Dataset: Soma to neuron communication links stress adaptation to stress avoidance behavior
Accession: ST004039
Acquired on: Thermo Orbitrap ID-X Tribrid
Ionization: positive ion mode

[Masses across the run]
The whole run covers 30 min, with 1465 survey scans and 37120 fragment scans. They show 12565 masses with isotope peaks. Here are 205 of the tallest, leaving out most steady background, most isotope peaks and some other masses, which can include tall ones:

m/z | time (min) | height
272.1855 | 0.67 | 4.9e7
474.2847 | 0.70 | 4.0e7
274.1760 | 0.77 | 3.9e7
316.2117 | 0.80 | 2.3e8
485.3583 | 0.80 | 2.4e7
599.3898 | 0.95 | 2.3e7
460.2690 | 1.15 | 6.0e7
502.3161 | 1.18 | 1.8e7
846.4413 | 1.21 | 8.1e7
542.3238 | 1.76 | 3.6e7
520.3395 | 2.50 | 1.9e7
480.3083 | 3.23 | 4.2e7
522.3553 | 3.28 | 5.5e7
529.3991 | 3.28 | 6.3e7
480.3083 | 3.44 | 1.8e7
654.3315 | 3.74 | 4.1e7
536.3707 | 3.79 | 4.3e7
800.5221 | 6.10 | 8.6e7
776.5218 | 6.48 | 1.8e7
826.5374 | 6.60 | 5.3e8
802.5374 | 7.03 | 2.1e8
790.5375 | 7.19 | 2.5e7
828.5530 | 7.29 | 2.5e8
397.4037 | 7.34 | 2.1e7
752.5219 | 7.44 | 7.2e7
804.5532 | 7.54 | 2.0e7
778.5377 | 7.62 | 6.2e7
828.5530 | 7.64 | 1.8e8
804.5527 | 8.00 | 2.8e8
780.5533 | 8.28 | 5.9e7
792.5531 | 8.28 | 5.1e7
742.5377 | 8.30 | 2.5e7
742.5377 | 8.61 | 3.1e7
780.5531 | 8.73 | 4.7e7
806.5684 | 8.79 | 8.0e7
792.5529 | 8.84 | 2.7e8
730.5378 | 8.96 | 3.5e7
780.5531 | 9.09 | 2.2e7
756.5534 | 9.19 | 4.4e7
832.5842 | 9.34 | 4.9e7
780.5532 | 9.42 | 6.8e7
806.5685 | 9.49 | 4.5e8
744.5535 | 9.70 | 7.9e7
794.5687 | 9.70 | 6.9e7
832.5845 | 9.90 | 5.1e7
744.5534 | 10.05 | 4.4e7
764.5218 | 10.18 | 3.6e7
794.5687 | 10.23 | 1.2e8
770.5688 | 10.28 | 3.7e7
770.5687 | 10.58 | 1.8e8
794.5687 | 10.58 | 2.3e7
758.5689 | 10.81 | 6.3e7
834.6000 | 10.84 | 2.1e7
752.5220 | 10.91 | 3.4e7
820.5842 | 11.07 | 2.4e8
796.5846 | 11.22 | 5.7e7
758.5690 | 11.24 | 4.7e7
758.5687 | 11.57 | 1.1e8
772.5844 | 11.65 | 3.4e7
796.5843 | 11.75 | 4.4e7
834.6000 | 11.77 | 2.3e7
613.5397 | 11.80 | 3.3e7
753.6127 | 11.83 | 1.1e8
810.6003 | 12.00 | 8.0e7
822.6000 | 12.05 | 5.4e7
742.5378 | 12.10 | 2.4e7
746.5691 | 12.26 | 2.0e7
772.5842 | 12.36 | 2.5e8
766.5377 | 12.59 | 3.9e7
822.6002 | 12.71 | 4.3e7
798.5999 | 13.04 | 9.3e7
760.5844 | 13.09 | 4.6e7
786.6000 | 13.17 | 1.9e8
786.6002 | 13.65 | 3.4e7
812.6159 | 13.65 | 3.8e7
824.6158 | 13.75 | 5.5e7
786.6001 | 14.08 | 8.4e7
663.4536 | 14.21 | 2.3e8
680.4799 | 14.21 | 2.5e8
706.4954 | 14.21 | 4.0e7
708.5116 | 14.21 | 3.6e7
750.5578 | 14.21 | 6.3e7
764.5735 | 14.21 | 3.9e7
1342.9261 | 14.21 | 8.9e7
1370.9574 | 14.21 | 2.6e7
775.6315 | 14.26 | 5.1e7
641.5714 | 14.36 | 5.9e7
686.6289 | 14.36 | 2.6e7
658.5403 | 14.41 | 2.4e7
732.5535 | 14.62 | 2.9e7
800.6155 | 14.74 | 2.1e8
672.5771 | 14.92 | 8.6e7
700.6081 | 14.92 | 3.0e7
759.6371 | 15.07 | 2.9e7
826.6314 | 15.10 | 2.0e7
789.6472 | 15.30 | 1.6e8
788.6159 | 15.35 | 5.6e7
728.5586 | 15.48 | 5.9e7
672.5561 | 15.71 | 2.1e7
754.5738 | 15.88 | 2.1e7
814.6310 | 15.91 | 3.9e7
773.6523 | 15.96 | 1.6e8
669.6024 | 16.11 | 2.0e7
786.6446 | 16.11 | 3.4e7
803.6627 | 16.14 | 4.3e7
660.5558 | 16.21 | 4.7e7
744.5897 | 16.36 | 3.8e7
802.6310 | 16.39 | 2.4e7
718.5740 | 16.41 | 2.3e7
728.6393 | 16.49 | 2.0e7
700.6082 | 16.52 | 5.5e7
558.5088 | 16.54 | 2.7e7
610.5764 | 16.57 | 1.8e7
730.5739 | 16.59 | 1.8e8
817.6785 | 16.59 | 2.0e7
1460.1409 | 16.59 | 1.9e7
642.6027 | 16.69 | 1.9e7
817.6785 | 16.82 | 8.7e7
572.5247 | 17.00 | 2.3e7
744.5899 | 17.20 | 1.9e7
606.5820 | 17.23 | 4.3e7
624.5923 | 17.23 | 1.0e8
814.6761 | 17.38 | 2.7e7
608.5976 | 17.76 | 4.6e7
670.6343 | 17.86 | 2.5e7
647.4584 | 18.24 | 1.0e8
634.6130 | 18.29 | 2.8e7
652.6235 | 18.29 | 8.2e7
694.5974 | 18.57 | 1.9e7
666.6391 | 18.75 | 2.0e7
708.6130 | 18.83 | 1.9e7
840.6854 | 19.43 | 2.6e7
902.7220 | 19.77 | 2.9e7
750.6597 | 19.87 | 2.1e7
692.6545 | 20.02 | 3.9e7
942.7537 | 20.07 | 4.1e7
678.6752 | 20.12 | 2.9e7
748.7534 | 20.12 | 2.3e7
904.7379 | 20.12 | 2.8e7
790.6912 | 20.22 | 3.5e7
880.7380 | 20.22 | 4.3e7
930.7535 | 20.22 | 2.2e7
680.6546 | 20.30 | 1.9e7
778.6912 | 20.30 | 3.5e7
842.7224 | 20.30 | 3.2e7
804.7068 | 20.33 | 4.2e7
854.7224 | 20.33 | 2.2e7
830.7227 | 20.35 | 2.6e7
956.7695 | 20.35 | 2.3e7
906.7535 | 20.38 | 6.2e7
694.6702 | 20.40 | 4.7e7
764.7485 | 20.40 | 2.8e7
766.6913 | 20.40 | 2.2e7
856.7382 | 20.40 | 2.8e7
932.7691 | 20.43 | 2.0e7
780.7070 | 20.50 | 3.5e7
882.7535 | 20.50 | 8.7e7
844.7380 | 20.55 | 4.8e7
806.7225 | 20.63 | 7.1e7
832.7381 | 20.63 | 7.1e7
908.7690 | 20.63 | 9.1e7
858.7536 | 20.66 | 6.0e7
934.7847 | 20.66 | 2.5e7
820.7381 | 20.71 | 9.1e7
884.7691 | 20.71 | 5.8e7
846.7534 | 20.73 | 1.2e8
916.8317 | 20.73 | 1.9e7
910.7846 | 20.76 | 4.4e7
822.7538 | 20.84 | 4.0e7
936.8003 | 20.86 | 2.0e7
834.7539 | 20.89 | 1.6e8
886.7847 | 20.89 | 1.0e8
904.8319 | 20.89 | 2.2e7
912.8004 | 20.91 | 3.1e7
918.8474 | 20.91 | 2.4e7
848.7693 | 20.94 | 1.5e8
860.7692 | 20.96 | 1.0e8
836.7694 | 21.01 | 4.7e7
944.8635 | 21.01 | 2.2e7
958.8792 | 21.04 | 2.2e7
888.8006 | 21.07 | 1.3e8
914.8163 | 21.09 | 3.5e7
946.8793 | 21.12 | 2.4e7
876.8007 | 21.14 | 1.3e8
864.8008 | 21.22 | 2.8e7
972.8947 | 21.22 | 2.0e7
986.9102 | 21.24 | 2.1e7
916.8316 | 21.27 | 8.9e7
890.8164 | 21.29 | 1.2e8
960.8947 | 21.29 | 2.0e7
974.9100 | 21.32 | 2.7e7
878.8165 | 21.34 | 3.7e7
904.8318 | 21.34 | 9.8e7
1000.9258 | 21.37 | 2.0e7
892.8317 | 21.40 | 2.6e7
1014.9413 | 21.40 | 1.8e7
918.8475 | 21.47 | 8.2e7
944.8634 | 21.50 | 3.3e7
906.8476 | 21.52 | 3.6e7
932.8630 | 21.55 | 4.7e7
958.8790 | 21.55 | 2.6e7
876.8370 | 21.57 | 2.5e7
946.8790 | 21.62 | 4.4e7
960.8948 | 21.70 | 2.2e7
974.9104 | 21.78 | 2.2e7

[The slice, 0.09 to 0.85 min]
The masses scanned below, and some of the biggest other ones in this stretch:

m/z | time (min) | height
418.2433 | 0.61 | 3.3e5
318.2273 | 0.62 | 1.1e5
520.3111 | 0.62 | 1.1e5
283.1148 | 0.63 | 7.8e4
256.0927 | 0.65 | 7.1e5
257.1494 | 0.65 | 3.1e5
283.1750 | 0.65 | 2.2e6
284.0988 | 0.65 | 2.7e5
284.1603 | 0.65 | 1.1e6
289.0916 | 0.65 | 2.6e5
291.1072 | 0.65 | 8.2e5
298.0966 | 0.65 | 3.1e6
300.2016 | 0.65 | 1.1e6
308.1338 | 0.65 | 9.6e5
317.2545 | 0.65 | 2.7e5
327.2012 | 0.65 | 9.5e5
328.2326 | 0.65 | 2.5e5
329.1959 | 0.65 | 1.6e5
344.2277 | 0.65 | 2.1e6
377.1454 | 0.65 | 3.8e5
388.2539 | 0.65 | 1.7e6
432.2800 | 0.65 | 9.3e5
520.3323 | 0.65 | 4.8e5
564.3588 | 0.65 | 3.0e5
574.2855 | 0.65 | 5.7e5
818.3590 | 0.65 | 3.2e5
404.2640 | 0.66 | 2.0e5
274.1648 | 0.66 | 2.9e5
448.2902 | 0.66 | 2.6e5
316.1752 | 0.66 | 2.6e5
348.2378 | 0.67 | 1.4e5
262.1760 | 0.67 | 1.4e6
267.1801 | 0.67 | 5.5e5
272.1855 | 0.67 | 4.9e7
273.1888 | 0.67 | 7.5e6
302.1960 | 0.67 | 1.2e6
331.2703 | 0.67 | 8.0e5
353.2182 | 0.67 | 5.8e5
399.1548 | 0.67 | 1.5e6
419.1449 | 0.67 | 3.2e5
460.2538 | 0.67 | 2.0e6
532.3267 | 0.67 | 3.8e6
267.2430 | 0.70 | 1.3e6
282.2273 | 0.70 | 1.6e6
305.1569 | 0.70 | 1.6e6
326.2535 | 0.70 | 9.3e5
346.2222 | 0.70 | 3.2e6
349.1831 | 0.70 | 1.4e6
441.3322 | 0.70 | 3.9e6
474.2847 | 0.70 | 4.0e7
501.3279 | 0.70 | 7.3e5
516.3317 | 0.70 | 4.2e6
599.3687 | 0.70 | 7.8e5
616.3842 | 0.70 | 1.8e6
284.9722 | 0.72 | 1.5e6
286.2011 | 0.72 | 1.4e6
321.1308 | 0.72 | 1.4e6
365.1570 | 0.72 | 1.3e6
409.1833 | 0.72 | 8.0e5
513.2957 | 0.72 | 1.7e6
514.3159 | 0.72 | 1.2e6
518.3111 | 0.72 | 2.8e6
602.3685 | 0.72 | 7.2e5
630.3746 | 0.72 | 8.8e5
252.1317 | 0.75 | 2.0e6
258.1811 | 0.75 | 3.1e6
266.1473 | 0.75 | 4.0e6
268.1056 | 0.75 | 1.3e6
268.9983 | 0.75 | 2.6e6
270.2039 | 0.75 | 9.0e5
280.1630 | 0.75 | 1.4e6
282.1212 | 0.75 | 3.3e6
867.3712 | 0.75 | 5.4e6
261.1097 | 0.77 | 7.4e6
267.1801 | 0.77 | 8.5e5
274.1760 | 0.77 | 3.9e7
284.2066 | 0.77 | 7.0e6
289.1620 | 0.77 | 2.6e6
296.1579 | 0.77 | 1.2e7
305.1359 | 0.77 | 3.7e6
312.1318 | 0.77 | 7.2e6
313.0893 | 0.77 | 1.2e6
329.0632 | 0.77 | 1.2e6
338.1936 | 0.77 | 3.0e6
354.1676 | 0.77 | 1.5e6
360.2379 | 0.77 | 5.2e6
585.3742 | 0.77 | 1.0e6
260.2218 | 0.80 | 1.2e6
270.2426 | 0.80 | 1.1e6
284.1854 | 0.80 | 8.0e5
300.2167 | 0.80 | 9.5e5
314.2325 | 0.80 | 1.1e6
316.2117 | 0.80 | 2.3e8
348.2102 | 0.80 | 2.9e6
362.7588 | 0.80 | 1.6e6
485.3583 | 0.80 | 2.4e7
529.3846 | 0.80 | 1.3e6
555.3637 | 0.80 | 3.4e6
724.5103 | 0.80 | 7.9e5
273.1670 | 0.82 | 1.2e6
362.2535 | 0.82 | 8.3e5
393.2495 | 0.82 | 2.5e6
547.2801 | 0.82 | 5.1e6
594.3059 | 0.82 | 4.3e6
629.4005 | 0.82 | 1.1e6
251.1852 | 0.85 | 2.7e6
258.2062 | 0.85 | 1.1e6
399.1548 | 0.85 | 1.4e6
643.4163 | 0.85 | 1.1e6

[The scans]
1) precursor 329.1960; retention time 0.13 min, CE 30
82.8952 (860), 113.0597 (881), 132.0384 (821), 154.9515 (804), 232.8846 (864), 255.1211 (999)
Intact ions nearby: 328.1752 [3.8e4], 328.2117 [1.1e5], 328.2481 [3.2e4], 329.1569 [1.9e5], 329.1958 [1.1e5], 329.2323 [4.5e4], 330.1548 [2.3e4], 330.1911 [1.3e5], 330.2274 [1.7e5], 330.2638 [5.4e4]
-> Tentative composition C17H29O6+. Another ion of the same compound would help confirm this. Some main peaks are unassigned, so the spectrum may be mixed. The spectrum may be mixed.

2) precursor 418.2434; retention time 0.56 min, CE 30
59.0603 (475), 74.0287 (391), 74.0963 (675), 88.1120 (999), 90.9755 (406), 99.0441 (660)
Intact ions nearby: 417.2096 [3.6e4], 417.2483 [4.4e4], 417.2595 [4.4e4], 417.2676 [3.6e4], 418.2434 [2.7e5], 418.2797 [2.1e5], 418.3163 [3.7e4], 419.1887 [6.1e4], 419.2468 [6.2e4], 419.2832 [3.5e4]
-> Tentative composition C20H36NO8+. A better scan would help confirm this. (p = 0.84) The spectrum may be mixed.
Assigned peaks: 99.0441 C5H7O2+; 88.1120 C5H14N+; 74.0963 C4H12N+

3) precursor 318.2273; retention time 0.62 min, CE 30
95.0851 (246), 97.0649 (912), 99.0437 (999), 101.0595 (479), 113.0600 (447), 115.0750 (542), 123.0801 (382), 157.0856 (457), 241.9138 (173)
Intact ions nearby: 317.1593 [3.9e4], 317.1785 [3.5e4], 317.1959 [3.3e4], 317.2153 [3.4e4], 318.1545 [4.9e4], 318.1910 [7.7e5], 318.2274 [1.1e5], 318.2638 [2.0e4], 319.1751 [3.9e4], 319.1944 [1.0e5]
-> Tentative composition C16H32NO5+. (p = 0.83) The spectrum may be mixed.
Assigned peaks: 157.0856 C8H13O3+; 123.0801 C8H11O+; 115.0750 C6H11O2+; 113.0600 C6H9O2+; 101.0595 C5H9O2+; 99.0437 C5H7O2+; 97.0649 C6H9O+; 95.0851 C7H11+

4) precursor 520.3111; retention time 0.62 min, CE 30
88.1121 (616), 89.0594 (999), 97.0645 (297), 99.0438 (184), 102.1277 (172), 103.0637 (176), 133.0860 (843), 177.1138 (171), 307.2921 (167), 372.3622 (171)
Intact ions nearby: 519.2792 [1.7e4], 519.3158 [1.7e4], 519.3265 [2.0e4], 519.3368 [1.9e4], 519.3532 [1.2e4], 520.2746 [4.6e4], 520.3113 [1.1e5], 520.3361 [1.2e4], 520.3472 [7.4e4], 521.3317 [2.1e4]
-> Candidate ion formulas, none certain: C25H46NO10+ 0.72. Under C25H46NO10+: peaks explained: 133.0860 C6H13O3+, 99.0438 C5H7O2+, 97.0645 C6H9O+, 89.0594 C4H9O2+. The spectrum may be mixed.

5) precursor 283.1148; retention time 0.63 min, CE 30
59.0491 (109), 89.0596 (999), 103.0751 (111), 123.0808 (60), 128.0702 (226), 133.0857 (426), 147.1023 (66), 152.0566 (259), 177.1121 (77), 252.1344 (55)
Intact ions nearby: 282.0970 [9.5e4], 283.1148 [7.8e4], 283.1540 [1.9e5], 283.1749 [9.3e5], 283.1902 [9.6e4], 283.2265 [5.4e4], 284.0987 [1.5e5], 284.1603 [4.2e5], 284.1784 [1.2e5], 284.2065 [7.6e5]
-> Tentative composition C12H20NaO6+. Another ion of the same compound would help confirm this. (p = 0.73) The spectrum may be mixed.
Assigned peaks: 177.1121 C8H17O4+; 133.0857 C6H13O3+; 123.0808 C8H11O+; 103.0751 C5H11O2+; 89.0596 C4H9O2+; 59.0491 C3H7O+

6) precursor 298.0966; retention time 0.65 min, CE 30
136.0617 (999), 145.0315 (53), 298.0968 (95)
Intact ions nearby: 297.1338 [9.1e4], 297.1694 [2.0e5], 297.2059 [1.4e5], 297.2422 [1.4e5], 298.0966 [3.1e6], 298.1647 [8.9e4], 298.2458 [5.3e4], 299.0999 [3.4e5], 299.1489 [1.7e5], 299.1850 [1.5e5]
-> 5'-methylthioadenosine, C11H15N5O3S, [M+H]+, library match (level 2). SMILES CSCC1OC(n2cnc3c(N)ncnc32)C(O)C1O. Compound class: 5-deoxyribonucleosides.
Assigned peaks: 298.0968 precursor; 145.0315 C6H9O2S+; 136.0617 C5H6N5+ protonated adenine

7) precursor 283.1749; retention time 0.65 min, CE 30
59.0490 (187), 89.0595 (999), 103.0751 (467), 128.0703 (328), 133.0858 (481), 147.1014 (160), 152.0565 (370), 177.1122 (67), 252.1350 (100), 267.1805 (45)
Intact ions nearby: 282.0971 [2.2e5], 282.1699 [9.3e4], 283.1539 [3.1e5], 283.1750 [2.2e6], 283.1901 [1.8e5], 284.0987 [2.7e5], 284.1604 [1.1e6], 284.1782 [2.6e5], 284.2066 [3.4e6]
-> Tentatively Hexaethylene glycol, OCCOCCOCCOCCOCCOCCO (C12H26O7, [M+H]+). (p = 0.69).
Assigned peaks: 177.1122 C8H17O4+; 147.1014 C7H15O3+; 133.0858 C6H13O3+; 103.0751 C5H11O2+; 89.0595 C4H9O2+; 59.0490 C3H7O+
Structure candidates for C12H26O7 [M+H]+, most likely first: Hexaethylene glycol, OCCOCCOCCOCCOCCOCCO (0.69); COCCOCCOCCOCCOCCOCO (0.12); other (0.19)

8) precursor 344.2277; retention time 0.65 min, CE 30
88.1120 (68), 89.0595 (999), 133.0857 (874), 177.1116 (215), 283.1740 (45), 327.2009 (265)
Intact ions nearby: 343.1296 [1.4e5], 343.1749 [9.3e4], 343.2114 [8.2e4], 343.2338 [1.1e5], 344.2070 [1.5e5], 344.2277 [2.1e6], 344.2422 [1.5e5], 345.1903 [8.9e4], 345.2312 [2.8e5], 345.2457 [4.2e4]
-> C14H30O8, seen as [M+NH4]+; assigned to heptaethylene glycol, OCCOCCOCCOCCOCCOCCOCCO. (p = 0.96). Class: Organooxygen compounds.
Assigned peaks: 327.2009 C14H31O8+ (loss of NH3); 283.1740 C12H27O7+ (*OCCOCCOCCOCCOCCOCCO); 177.1116 C8H17O4+ (*CCOCCOCCOCCO); 133.0857 C6H13O3+ (*CCOCCOCCO); 89.0595 C4H9O2+ (*CCOCCO)
Structure candidates for C14H30O8 [M+NH4]+, most likely first: heptaethylene glycol, OCCOCCOCCOCCOCCOCCOCCO (0.96); other (0.04)

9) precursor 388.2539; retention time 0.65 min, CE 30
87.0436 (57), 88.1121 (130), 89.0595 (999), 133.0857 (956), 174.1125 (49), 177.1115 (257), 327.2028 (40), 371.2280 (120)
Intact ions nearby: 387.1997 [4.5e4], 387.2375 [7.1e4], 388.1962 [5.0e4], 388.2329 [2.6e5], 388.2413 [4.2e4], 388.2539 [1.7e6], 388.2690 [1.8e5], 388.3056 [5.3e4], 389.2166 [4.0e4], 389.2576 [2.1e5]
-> [M+NH4]+ of C16H34O9, probably Octaethylene glycol, OCCOCCOCCOCCOCCOCCOCCOCCO. (p = 0.90). Class: Organooxygen compounds.
Assigned peaks: 177.1115 C8H17O4+ (*CCOCCOCCOCCO); 174.1125 C8H16NO3+; 133.0857 C6H13O3+ (*CCOCCOCCO); 89.0595 C4H9O2+ (*CCOCCO); 87.0436 C4H7O2+
Structure candidates for C16H34O9 [M+NH4]+, most likely first: Octaethylene glycol, OCCOCCOCCOCCOCCOCCOCCOCCO (0.90); other (0.10)

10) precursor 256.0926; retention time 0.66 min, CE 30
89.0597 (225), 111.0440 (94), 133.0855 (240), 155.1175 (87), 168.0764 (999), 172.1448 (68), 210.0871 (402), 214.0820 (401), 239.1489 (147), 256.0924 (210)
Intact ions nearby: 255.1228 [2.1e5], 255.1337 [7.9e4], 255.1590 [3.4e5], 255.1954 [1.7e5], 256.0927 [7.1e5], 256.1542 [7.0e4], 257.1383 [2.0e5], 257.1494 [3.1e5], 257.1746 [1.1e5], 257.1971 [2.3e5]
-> Composition C10H14N3O5+; not identified further. (p = 0.99). Class: Carboxylic acids and derivatives.
Assigned peaks: 256.0924 precursor; 214.0820 C8H12N3O4+ (loss of C2H2O); 210.0871 C9H12N3O3+ (loss of CH2O2); 168.0764 C7H10N3O2+ (loss of C3H4O3); 111.0440 C6H7O2+; 89.0597 C4H9O2+

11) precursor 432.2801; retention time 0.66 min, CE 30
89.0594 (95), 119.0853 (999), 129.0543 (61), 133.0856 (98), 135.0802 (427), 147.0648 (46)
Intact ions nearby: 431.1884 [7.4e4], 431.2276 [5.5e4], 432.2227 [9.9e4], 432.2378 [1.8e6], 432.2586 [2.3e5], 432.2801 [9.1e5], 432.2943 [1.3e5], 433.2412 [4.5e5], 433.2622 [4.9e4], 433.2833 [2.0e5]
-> [M+NH4]+ of C18H38O10, probably Nonaethylene glycol, OCCOCCOCCOCCOCCOCCOCCOCCOCCO. (p = 0.85) Class: Organooxygen compounds. A better scan would help confirm this. The spectrum may be mixed.
Assigned peaks: 147.0648 C6H11O4+; 135.0802 C9H11O+; 133.0856 C6H13O3+ (*CCOCCOCCO); 129.0543 C6H9O3+; 119.0853 C9H11+; 89.0594 C4H9O2+ (*CCOCCO)
Structure candidates for C18H38O10 [M+NH4]+, most likely first: Nonaethylene glycol, OCCOCCOCCOCCOCCOCCOCCOCCOCCO (0.85); other (0.15)

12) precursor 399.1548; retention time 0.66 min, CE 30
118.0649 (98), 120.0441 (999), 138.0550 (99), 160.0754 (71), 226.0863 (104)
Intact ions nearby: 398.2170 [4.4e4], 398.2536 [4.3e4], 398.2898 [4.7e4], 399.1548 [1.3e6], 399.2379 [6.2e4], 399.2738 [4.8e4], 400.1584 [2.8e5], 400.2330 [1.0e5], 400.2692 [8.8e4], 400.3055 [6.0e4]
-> Tentatively Nc1ccccc1C(=O)OCC1OC(n2ccc3ccccc32)C(O)C(O)C1O (C21H22N2O6, [M+H]+). (p = 0.66).
Assigned peaks: 226.0863 C14H12NO2+; 160.0754 C10H10NO+; 138.0550 C7H8NO2+; 120.0441 C7H6NO+; 118.0649 C8H8N+
Structure candidates for C21H22N2O6 [M+H]+, most likely first: Nc1ccccc1C(=O)OCC1OC(n2ccc3ccccc32)C(O)C(O)C1O (0.66); other (0.34)

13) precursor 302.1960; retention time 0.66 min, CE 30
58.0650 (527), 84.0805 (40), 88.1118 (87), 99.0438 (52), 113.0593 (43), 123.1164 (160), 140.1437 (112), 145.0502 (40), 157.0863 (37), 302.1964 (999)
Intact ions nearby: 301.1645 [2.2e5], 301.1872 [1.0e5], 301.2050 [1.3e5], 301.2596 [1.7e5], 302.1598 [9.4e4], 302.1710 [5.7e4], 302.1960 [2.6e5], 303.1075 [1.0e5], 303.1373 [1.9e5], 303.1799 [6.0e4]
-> Likely formula C15H27NO5 ([M+H]+, ion C15H28NO5+). (p = 0.93). Class: Fatty Acyls.
Assigned peaks: 302.1964 precursor; 157.0863 C8H13O3+; 145.0502 C6H9O4+; 140.1437 C9H18N+; 123.1164 C9H15+; 113.0593 C6H9O2+; 99.0438 C5H7O2+; 88.1118 C5H14N+; 84.0805 C5H10N+; 58.0650 C3H8N+
Structure candidates for C15H27NO5 [M+H]+, most likely first: CC1(C)CC(OC(=O)CCC(=O)OCCO)CC(C)(C)N1 (0.45); CC1(C)CC(OCCOC(=O)CCC(=O)O)CC(C)(C)N1 (in silico) (0.03); other (0.52)

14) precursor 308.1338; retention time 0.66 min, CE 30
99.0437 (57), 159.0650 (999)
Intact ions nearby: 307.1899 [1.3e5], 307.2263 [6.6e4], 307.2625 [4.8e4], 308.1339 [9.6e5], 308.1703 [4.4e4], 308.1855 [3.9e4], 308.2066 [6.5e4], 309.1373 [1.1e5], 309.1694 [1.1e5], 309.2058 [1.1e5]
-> Likely formula C12H18O8 ([M+NH4]+, ion C12H22NO8+). (p = 0.99).
Assigned peaks: 159.0650 C7H11O4+; 99.0437 C5H7O2+
Structure candidates for C12H18O8 [M+NH4]+, most likely first: 2,3-diacetyloxypropyl 2-acetyloxypropanoate, CC(=O)OCC(COC(=O)C(C)OC(C)=O)OC(C)=O (0.11); 2-(3-acetyloxypropanoyloxy)ethyl 3-acetyloxypropanoate, CC(=O)OCCC(=O)OCCOC(=O)CCOC(C)=O (0.08); CC(=O)OCC(COC(C)=O)OC(=O)C(C)OC(C)=O (in silico) (0.03); 5-(1,3-diacetyloxypropan-2-yloxy)-5-oxopentanoic acid, CC(=O)OCC(COC(C)=O)OC(=O)CCCC(=O)O (0.03); other (0.75)

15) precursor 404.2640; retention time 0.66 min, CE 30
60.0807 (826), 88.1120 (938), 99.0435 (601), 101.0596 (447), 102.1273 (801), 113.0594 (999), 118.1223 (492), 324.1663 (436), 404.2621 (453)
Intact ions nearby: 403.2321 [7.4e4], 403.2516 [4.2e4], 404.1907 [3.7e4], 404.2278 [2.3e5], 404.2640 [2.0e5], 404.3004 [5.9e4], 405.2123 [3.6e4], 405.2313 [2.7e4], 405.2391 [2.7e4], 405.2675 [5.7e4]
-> Tentative composition C20H38NO7+. A better scan would help confirm this. (p = 0.89) The spectrum may be mixed.
Assigned peaks: 404.2621 precursor; 118.1223 C6H16NO+; 113.0594 C6H9O2+; 102.1273 C6H16N+; 101.0596 C5H9O2+; 99.0435 C5H7O2+; 88.1120 C5H14N+; 60.0807 C3H10N+

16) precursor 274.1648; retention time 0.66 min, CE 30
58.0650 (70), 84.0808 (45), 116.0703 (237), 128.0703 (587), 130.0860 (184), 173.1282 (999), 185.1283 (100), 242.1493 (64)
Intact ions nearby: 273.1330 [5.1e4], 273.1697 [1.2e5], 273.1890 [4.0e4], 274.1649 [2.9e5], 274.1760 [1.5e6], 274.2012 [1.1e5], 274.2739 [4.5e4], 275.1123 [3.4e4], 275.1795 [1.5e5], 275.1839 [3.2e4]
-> Small ions: 130.0860 C6H12NO2+, 128.0703 C6H10NO2+, 116.0703 C5H10NO2+, 58.0650 C3H8N+. The spectrum may be mixed.

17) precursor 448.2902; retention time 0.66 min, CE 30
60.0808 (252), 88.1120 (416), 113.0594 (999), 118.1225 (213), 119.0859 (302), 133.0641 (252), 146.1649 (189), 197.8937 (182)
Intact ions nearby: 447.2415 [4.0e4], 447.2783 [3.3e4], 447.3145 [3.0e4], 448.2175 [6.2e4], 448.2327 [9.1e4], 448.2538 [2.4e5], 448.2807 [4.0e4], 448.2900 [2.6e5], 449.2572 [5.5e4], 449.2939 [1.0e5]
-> Small ions: 146.1649 C7H20N3+, 133.0641 C9H9O+, 118.1225 C6H16NO+, 113.0594 C6H9O2+, 88.1120 C5H14N+, 60.0808 C3H10N+. The spectrum may be mixed.

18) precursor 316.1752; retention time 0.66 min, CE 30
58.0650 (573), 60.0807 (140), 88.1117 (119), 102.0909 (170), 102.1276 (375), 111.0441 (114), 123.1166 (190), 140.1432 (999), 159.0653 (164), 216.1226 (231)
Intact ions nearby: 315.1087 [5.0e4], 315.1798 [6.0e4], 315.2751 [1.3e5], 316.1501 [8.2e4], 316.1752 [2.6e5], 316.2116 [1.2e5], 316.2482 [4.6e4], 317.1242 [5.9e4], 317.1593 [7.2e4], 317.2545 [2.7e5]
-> Tentative composition C15H26NO6+. (p = 0.85).
Assigned peaks: 216.1226 C10H18NO4+; 159.0653 C7H11O4+; 140.1432 C9H18N+; 123.1166 C9H15+; 111.0441 C6H7O2+; 102.1276 C6H16N+; 102.0909 C5H12NO+; 88.1117 C5H14N+; 60.0807 C3H10N+; 58.0650 C3H8N+

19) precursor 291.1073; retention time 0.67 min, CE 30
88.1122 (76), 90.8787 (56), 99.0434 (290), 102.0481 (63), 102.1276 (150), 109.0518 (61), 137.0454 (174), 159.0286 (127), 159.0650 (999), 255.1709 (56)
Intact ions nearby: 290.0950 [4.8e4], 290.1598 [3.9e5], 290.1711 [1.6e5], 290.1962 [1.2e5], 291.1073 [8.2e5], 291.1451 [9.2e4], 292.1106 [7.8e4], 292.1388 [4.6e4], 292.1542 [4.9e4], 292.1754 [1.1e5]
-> Appears at about the same time as scan 14, and together they fit one molecule, C12H18O8, as [M+NH4]+ there and [M+H]+ here. So this ion is probably C12H19O8+.
Assigned peaks: 159.0650 C7H11O4+; 159.0286 C6H7O5+; 99.0434 C5H7O2+

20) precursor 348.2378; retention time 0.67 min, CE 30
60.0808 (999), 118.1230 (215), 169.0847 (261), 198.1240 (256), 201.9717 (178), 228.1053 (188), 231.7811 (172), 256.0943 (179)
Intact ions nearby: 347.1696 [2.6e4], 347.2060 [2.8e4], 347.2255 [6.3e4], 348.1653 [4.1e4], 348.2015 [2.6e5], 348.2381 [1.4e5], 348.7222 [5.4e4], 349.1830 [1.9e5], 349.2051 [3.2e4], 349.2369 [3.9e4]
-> Composition C17H34NO6+; not identified further. Another ion of the same compound would help confirm this. (p = 0.94).
Assigned peaks: 169.0847 C9H13O3+; 118.1230 C6H16NO+; 60.0808 C3H10N+

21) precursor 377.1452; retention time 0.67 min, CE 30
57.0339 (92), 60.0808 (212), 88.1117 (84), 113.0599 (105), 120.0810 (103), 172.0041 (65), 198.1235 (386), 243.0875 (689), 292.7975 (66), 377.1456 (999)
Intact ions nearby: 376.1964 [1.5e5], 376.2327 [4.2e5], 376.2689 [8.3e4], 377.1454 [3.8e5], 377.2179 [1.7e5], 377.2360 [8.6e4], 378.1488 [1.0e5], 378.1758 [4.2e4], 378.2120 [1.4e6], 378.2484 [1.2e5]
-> Tentatively Riboflavin, Cc1cc2nc3c(=O)[nH]c(=O)nc-3n(CC(O)C(O)C(O)CO)c2cc1C (C17H20N4O6, [M+H]+). (p = 0.69). Class: Pteridines and derivatives.
Assigned peaks: 377.1456 precursor; 243.0875 C12H11N4O2+; 198.1235 C9H16N3O2+; 120.0810 C8H10N+; 113.0599 C6H9O2+; 88.1117 C5H14N+; 60.0808 C3H10N+; 57.0339 C3H5O+
Structure candidates for C17H20N4O6 [M+H]+, most likely first: Riboflavin, Cc1cc2nc3c(=O)[nH]c(=O)nc-3n(CC(O)C(O)C(O)CO)c2cc1C (0.69); other (0.31)

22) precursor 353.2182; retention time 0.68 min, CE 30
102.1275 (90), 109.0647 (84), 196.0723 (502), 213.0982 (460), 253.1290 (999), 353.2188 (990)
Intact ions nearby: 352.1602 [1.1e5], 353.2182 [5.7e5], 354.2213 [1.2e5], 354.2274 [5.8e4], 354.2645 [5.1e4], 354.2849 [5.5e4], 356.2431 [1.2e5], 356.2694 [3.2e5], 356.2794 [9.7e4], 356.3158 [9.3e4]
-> Small ions: 109.0647 C7H9O+, 102.1275 C6H16N+.

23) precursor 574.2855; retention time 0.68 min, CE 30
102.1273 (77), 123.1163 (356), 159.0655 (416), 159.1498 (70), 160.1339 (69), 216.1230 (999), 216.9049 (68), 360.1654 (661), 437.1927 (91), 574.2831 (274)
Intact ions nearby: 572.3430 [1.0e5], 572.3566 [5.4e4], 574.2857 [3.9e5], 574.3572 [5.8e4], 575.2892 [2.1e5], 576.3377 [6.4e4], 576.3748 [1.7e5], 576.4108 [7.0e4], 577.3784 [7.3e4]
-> Tentative composition C27H44NO12+. (p = 0.78).
Assigned peaks: 574.2831 precursor; 360.1654 C16H26NO8+; 216.1230 C10H18NO4+; 159.0655 C7H11O4+; 123.1163 C9H15+; 102.1273 C6H16N+

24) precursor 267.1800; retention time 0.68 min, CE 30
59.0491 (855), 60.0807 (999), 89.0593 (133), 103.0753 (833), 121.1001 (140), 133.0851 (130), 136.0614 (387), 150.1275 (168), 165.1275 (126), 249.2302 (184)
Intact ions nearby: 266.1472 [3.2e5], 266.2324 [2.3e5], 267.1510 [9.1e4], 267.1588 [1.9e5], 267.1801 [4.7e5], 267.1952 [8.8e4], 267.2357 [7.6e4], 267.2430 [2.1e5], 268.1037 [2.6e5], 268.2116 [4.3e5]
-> Likely formula C12H26O6 ([M+H]+, ion C12H27O6+). (p = 0.93) Class: Organooxygen compounds. The spectrum may be mixed.
Assigned peaks: 165.1275 C11H17O+; 133.0851 C6H13O3+; 121.1001 C9H13+; 103.0753 C5H11O2+; 89.0593 C4H9O2+; 59.0491 C3H7O+

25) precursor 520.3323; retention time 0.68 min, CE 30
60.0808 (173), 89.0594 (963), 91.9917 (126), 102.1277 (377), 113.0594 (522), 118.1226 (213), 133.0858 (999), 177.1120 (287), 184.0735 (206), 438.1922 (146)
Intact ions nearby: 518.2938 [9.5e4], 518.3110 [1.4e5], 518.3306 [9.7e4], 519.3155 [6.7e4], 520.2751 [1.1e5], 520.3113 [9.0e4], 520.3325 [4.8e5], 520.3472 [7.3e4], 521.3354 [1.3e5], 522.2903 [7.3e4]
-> Tentative composition C22H50NO12+. (p = 0.82). Class: Organooxygen compounds.
Assigned peaks: 177.1120 C8H17O4+; 133.0858 C6H13O3+; 113.0594 C6H9O2+; 89.0594 C4H9O2+

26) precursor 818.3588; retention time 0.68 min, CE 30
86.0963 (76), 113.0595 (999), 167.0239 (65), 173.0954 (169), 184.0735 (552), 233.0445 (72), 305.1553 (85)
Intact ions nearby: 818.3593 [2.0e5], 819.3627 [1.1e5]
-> Small ions: 113.0595 C6H9O2+, 86.0963 C5H12N+.

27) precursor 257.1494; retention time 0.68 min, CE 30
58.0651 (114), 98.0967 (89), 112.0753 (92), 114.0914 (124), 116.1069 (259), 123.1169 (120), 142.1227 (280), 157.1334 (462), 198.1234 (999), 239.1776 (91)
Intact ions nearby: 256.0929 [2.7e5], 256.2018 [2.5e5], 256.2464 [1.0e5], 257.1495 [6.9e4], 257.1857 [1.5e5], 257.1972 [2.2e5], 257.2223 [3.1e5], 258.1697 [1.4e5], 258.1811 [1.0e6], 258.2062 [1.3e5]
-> Tentative composition C12H21N2O4+. Another ion of the same compound would help confirm this. (p = 0.79) The spectrum may be mixed.
Assigned peaks: 157.1334 C8H17N2O+; 142.1227 C8H16NO+; 123.1169 C9H15+; 116.1069 C6H14NO+; 114.0914 C6H12NO+; 112.0753 C6H10NO+; 98.0967 C6H12N+; 58.0651 C3H8N+

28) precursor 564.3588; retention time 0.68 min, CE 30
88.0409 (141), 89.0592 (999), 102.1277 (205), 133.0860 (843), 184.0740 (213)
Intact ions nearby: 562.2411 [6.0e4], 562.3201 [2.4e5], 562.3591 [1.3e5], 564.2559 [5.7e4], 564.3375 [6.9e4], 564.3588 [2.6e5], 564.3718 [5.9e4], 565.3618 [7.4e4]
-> Tentative composition C24H54NO13+. (p = 0.65).
Assigned peaks: 133.0860 C6H13O3+; 89.0592 C4H9O2+

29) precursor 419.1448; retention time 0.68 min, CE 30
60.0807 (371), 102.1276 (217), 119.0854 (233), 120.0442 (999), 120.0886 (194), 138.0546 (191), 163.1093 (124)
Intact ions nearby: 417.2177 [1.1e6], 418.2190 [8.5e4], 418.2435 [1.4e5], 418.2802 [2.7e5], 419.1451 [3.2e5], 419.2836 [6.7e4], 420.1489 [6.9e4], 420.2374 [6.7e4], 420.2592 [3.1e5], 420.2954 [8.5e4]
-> C20H23N2O8+ fits the precursor's mass; [M+H]+ of C20H22N2O8. Structure not assigned.
Assigned peaks: 138.0546 C7H8NO2+; 120.0442 C7H6NO+; 119.0854 C9H11+; 102.1276 C6H16N+; 60.0807 C3H10N+

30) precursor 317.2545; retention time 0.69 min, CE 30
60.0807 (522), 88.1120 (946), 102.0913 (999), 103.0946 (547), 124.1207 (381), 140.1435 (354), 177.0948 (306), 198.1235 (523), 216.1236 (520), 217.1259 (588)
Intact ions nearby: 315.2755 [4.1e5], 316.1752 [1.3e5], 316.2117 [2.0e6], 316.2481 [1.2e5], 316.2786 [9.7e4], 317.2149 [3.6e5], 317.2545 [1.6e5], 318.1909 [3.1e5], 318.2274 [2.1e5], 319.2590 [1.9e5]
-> Small ions: 140.1435 C9H18N+, 102.0913 C5H12NO+, 88.1120 C5H14N+, 60.0807 C3H10N+. The spectrum may be mixed.

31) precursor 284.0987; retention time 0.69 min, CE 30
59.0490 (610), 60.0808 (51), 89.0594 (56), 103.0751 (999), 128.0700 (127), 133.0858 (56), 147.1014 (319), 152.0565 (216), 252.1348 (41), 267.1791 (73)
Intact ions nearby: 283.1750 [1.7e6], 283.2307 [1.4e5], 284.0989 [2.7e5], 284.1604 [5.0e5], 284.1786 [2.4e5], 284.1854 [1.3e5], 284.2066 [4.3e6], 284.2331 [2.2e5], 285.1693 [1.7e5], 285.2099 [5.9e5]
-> Small ions: 147.1014 C7H15O3+, 133.0858 C6H13O3+, 128.0700 C6H10NO2+, 103.0751 C5H11O2+, 89.0594 C4H9O2+, 60.0808 C3H10N+, 59.0490 C3H7O+. The spectrum may be mixed.

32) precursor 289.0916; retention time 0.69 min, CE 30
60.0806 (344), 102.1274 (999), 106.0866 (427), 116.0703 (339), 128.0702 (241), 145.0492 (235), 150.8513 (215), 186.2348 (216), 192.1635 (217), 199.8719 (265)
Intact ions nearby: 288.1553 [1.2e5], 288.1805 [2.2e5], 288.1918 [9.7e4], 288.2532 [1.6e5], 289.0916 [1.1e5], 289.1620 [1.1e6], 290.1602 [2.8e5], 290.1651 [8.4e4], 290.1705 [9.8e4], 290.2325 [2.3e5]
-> Small ions: 145.0492 C6H9O4+, 128.0702 C6H10NO2+, 116.0703 C5H10NO2+, 60.0806 C3H10N+. The spectrum may be mixed.

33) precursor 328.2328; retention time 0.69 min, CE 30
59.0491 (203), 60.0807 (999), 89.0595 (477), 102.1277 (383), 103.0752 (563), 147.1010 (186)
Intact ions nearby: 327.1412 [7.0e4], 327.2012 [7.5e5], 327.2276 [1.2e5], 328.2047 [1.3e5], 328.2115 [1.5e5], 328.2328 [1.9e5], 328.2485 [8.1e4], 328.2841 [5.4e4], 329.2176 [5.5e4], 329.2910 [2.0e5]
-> Tentative composition C14H34NO7+. (p = 0.73) Class: Organooxygen compounds. The spectrum may be mixed.
Assigned peaks: 147.1010 C7H15O3+; 103.0752 C5H11O2+; 89.0595 C4H9O2+; 59.0491 C3H7O+

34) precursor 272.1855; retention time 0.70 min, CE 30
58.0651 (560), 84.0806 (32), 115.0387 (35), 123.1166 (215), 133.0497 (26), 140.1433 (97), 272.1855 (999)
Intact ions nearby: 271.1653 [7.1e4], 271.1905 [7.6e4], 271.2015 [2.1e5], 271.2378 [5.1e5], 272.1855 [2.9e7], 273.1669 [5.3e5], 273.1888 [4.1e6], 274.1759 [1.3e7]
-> Likely formula C14H25NO4 ([M+H]+, ion C14H26NO4+). (p = 0.98). Class: Fatty Acyls.
Assigned peaks: 272.1855 precursor; 140.1433 C9H18N+; 133.0497 C5H9O4+; 123.1166 C9H15+; 115.0387 C5H7O3+; 84.0806 C5H10N+; 58.0651 C3H8N+
Structure candidates for C14H25NO4 [M+H]+, most likely first: COC(=O)CCC(=O)OC1CC(C)(C)NC(C)(C)C1 (0.25); CC1(C)CC(OC(=O)CCCC(=O)O)CC(C)(C)N1 (0.23); CC(CC(=O)OC1CC(C)(C)NC(C)(C)C1)C(=O)O (0.04); other (0.48)

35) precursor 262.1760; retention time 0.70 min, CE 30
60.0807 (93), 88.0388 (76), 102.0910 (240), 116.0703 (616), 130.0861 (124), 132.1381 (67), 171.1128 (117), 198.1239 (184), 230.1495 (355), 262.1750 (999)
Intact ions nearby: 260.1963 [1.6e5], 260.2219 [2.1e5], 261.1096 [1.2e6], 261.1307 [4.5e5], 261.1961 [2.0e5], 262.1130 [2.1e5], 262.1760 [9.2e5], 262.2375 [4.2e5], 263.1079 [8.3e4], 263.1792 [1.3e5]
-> Tentative composition C11H24N3O4+. (p = 0.81).
Assigned peaks: 262.1750 precursor; 230.1495 C10H20N3O3+ (loss of CH4O); 198.1239 C9H16N3O2+; 171.1128 C8H15N2O2+ (loss of C3H9NO2); 132.1381 C7H18NO+; 130.0861 C6H12NO2+; 116.0703 C5H10NO2+; 102.0910 C5H12NO+; 88.0388 C3H6NO2+; 60.0807 C3H10N+

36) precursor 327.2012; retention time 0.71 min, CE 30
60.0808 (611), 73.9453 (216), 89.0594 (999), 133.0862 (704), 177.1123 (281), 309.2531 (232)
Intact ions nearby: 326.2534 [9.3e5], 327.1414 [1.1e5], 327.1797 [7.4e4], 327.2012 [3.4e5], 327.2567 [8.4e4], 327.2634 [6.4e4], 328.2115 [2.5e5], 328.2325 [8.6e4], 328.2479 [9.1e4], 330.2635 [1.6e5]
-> Elutes with scan 8, and together they fit one molecule, C14H30O8, as [M+NH4]+ there and [M+H]+ here. C14H30O8, seen as [M+H]+; assigned to heptaethylene glycol, OCCOCCOCCOCCOCCOCCOCCO. (p = 0.93). Class: Organooxygen compounds.
Assigned peaks: 177.1123 C8H17O4+ (*CCOCCOCCOCCO); 133.0862 C6H13O3+ (*CCOCCOCCO); 89.0594 C4H9O2+ (*CCOCCO)
Structure candidates for C14H30O8 [M+H]+, most likely first: heptaethylene glycol, OCCOCCOCCOCCOCCOCCOCCO (0.93); other (0.07)

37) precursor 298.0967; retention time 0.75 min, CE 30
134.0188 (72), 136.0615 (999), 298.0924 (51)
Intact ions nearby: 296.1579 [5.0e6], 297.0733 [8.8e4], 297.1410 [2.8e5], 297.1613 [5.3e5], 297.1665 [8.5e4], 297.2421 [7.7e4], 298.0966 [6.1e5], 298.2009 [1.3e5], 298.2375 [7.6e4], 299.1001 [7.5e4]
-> [M+H]+ of C11H15N5O3S; a weak lead is 5'-methylthioadenosine, CSCC1OC(n2cnc3c(N)ncnc32)C(O)C1O or something close to it. (p = 0.53).
Assigned peaks: 136.0615 C5H6N5+
Structure candidates for C11H15N5O3S [M+H]+, most likely first: 5'-methylthioadenosine, CSCC1OC(n2cnc3c(N)ncnc32)C(O)C1O (0.34); other (0.66)

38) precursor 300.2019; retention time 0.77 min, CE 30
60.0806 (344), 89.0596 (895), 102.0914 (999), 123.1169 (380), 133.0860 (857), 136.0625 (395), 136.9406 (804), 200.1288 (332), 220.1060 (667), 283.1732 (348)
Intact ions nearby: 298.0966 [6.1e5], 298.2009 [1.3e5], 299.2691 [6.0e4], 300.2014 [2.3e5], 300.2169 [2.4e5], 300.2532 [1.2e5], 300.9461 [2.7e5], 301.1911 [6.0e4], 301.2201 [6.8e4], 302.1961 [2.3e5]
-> Appears at about the same time as scan 7, and the two masses fit one molecule, C12H26O7, as [M+H]+ there and [M+NH4]+ here. That would make the ion C12H30NO7+.
Assigned peaks: 133.0860 C6H13O3+; 123.1169 C9H15+; 89.0596 C4H9O2+

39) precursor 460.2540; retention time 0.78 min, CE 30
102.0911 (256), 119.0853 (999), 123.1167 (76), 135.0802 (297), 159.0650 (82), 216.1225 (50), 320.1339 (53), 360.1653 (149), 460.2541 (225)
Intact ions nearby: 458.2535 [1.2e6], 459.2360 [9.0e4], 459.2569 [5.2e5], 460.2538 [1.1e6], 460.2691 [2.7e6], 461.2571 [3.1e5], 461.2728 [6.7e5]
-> Candidate ion formulas, none certain: C22H38NO9+ 0.89. Under C22H38NO9+: peaks explained: 360.1653 C16H26NO8+, 320.1339 C13H22NO8+, 216.1225 C10H18NO4+, 159.0650 C7H11O4+, 135.0802 C9H11O+, 123.1167 C9H15+, 119.0853 C9H11+. The spectrum may be mixed.

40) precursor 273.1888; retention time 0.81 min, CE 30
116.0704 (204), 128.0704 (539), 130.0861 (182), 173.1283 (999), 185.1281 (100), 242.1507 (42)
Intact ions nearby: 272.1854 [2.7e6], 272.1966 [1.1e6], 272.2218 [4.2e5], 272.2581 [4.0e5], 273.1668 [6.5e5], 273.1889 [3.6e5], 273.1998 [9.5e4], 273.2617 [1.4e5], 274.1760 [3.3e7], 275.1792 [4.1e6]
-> Composition C14H26NO4+; not identified further. The selected precursor is its M+1 isotope peak. The spectrum may be mixed.

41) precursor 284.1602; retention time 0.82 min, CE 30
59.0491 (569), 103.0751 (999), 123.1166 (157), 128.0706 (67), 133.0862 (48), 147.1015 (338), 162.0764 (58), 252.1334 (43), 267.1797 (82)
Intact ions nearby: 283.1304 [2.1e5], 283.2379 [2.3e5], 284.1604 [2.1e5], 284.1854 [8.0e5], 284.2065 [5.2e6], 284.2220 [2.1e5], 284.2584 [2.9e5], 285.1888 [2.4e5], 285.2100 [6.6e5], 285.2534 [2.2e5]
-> Candidate ion formulas, none certain: C13H22N3O4+ 0.90. If right, neutral C13H21N3O4, [M+H]+. Under C13H22N3O4+: peaks explained: 252.1334 C12H18N3O3+, 162.0764 C6H12NO4+, 147.1015 C7H15O3+, 133.0862 C6H13O3+, 128.0706 C6H10NO2+, 123.1166 C9H15+, 103.0751 C5H11O2+, 59.0491 C3H7O+. The spectrum may be mixed.

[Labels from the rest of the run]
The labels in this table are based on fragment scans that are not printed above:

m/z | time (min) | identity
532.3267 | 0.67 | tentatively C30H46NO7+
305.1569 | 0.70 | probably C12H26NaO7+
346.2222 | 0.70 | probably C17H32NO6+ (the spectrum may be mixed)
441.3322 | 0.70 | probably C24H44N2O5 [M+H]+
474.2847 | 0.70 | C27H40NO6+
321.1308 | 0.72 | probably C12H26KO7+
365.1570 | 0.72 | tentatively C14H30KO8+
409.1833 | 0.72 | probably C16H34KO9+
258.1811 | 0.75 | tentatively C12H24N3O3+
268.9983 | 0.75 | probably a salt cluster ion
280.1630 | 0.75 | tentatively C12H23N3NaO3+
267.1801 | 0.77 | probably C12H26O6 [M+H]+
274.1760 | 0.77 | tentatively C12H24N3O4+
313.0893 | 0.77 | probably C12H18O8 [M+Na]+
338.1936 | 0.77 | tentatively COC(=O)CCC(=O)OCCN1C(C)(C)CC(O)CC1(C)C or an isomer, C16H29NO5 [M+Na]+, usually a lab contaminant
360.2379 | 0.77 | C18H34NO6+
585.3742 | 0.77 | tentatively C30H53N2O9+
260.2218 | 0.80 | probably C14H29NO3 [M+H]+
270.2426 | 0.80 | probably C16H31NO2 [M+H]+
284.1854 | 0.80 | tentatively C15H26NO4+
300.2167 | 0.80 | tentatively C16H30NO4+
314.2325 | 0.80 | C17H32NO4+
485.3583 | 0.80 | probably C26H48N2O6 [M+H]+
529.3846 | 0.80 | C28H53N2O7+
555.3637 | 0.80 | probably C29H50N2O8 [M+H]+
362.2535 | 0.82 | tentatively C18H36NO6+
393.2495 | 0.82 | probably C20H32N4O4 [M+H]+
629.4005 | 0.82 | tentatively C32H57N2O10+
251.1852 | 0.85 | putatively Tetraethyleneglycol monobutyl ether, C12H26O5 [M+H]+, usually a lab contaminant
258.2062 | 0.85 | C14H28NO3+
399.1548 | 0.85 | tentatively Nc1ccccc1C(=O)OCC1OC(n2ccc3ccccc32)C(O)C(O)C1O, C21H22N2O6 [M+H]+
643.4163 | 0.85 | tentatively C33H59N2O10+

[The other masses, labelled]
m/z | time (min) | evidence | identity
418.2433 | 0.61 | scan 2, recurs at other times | tentatively C20H36NO8+ (the spectrum may be mixed) (perhaps background, or a peak's tail)
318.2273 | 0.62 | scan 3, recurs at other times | tentatively C16H32NO5+ (the spectrum may be mixed) (perhaps background, or a peak's tail)
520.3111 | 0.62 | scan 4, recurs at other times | unlabelled (perhaps background, or a peak's tail)
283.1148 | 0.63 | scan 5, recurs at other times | tentatively C12H20NaO6+ (the spectrum may be mixed) (perhaps background, or a peak's tail)
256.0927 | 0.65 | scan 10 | C10H14N3O5+
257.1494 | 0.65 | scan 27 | tentatively C12H21N2O4+ (the spectrum may be mixed)
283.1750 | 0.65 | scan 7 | tentatively Hexaethylene glycol, C12H26O7 [M+H]+, usually a lab contaminant
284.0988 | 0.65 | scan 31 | unlabelled
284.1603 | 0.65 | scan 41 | unlabelled
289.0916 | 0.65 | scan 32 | unlabelled
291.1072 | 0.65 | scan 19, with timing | probably [M+H]+ of the molecule that gives 308.1338 (C12H18O8)
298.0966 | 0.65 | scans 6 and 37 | putatively 5'-methylthioadenosine, C11H15N5O3S [M+H]+
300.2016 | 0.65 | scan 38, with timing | probably [M+NH4]+ of the molecule that gives 283.1750 (tentatively Hexaethylene glycol), usually a lab contaminant
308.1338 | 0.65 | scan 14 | probably C12H18O8 [M+NH4]+
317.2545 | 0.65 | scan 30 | unlabelled
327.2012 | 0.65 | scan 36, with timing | probably [M+H]+ of the molecule that gives 344.2277 (heptaethylene glycol), usually a lab contaminant
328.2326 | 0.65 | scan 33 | tentatively C14H34NO7+ (the spectrum may be mixed)
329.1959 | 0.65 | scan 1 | tentatively C17H29O6+ (the spectrum may be mixed)
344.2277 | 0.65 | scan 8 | heptaethylene glycol, C14H30O8 [M+NH4]+, usually a lab contaminant
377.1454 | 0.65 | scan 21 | tentatively Riboflavin, C17H20N4O6 [M+H]+
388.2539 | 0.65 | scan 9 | likely Octaethylene glycol, C16H34O9 [M+NH4]+, usually a lab contaminant
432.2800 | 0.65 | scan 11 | likely Nonaethylene glycol, C18H38O10 [M+NH4]+ (the spectrum may be mixed), usually a lab contaminant
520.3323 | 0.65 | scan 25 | tentatively C22H50NO12+
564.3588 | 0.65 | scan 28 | tentatively C24H54NO13+
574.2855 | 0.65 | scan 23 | tentatively C27H44NO12+
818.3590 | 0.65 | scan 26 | unlabelled
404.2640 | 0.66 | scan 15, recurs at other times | tentatively C20H38NO7+ (the spectrum may be mixed) (perhaps background, or a peak's tail)
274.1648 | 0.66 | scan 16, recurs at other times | unlabelled (perhaps background, or a peak's tail)
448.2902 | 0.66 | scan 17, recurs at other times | unlabelled (perhaps background, or a peak's tail)
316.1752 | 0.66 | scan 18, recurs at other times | tentatively C15H26NO6+ (perhaps background, or a peak's tail)
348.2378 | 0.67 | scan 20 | probably C17H34NO6+
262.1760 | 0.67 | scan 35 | tentatively C11H24N3O4+
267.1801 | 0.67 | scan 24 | probably C12H26O6 [M+H]+ (the spectrum may be mixed)
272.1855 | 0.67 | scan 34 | probably C14H25NO4 [M+H]+
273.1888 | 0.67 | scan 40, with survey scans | probably an isotope peak of 272.1855
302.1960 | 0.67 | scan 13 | probably C15H27NO5 [M+H]+
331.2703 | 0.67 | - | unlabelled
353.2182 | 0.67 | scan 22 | unlabelled
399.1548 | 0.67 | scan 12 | tentatively Nc1ccccc1C(=O)OCC1OC(n2ccc3ccccc32)C(O)C(O)C1O, C21H22N2O6 [M+H]+
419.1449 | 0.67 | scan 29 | probably C20H22N2O8 [M+H]+
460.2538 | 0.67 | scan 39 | unlabelled
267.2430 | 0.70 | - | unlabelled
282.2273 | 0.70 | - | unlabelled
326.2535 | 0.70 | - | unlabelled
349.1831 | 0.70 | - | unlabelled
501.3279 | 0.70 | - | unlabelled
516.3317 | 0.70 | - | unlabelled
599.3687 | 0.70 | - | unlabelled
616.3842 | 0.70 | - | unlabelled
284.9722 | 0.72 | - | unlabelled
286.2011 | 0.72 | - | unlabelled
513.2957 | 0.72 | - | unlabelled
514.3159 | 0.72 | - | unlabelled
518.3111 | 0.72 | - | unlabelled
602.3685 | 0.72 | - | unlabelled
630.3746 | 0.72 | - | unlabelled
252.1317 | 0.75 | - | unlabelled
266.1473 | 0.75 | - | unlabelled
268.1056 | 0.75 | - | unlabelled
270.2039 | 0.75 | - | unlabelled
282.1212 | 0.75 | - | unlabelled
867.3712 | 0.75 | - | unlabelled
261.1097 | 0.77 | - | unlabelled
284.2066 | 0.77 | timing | probably [M+NH4]+ of the molecule that gives 267.1801 (C12H26O6)
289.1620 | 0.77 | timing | probably [M+Na]+ of the molecule that gives 267.1801 (C12H26O6)
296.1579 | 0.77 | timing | probably [M+Na]+ of the molecule that gives 274.1760 (tentatively C12H23N3O4)
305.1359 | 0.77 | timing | probably [M+K]+ of the molecule that gives 267.1801 (C12H26O6)
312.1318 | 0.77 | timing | probably [M+K]+ of the molecule that gives 274.1760 (tentatively C12H23N3O4)
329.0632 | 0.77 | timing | probably [M+K]+ of the molecule that gives 313.0893 (C12H18O8)
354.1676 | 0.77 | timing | probably [M+K]+ of the molecule that gives 338.1936 (tentatively COC(=O)CCC(=O)OCCN1C(C)(C)CC(O)CC1(C)C or an isomer), usually a lab contaminant
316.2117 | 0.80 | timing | probably [M+H]+ of the molecule that gives 338.1936 (tentatively COC(=O)CCC(=O)OCCN1C(C)(C)CC(O)CC1(C)C or an isomer), usually a lab contaminant
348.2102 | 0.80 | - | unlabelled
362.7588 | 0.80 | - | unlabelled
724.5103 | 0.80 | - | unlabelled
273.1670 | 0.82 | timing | probably [M+Na]+ of the molecule that gives 251.1852 (putatively Tetraethyleneglycol monobutyl ether), usually a lab contaminant
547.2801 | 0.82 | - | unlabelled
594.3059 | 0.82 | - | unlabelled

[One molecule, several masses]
- At 0.65 min, 2 masses probably come from one molecule, heptaethylene glycol (C14H30O8), usually a lab contaminant: 344.2277 [M+NH4]+ and 327.2012 [M+H]+.
- At 0.65 min, 2 masses probably come from one molecule, tentatively Hexaethylene glycol (C12H26O7), usually a lab contaminant: 283.1750 [M+H]+ and 300.2016 [M+NH4]+.
- At 0.65 min, 2 masses probably come from one molecule, C12H18O8: 308.1338 [M+NH4]+ and 291.1072 [M+H]+.
- At 0.77 min, 3 masses probably come from one molecule, tentatively COC(=O)CCC(=O)OCCN1C(C)(C)CC(O)CC1(C)C or an isomer (C16H29NO5), usually a lab contaminant: 338.1936 [M+Na]+, 316.2117 [M+H]+ and 354.1676 [M+K]+.
- At 0.77 min, 2 masses probably come from one molecule, C12H18O8: 313.0893 [M+Na]+ and 329.0632 [M+K]+.
- At 0.77 min, 4 masses probably come from one molecule, C12H26O6: 267.1801 [M+H]+, 289.1620 [M+Na]+, 284.2066 [M+NH4]+ and 305.1359 [M+K]+.
- At 0.77 min, 3 masses probably come from one molecule, C12H23N3O4: 274.1760 [M+H]+, 296.1579 [M+Na]+ and 312.1318 [M+K]+.
- At 0.85 min, 2 masses probably come from one molecule, putatively Tetraethyleneglycol monobutyl ether (C12H26O5), usually a lab contaminant: 251.1852 [M+H]+ and 273.1670 [M+Na]+.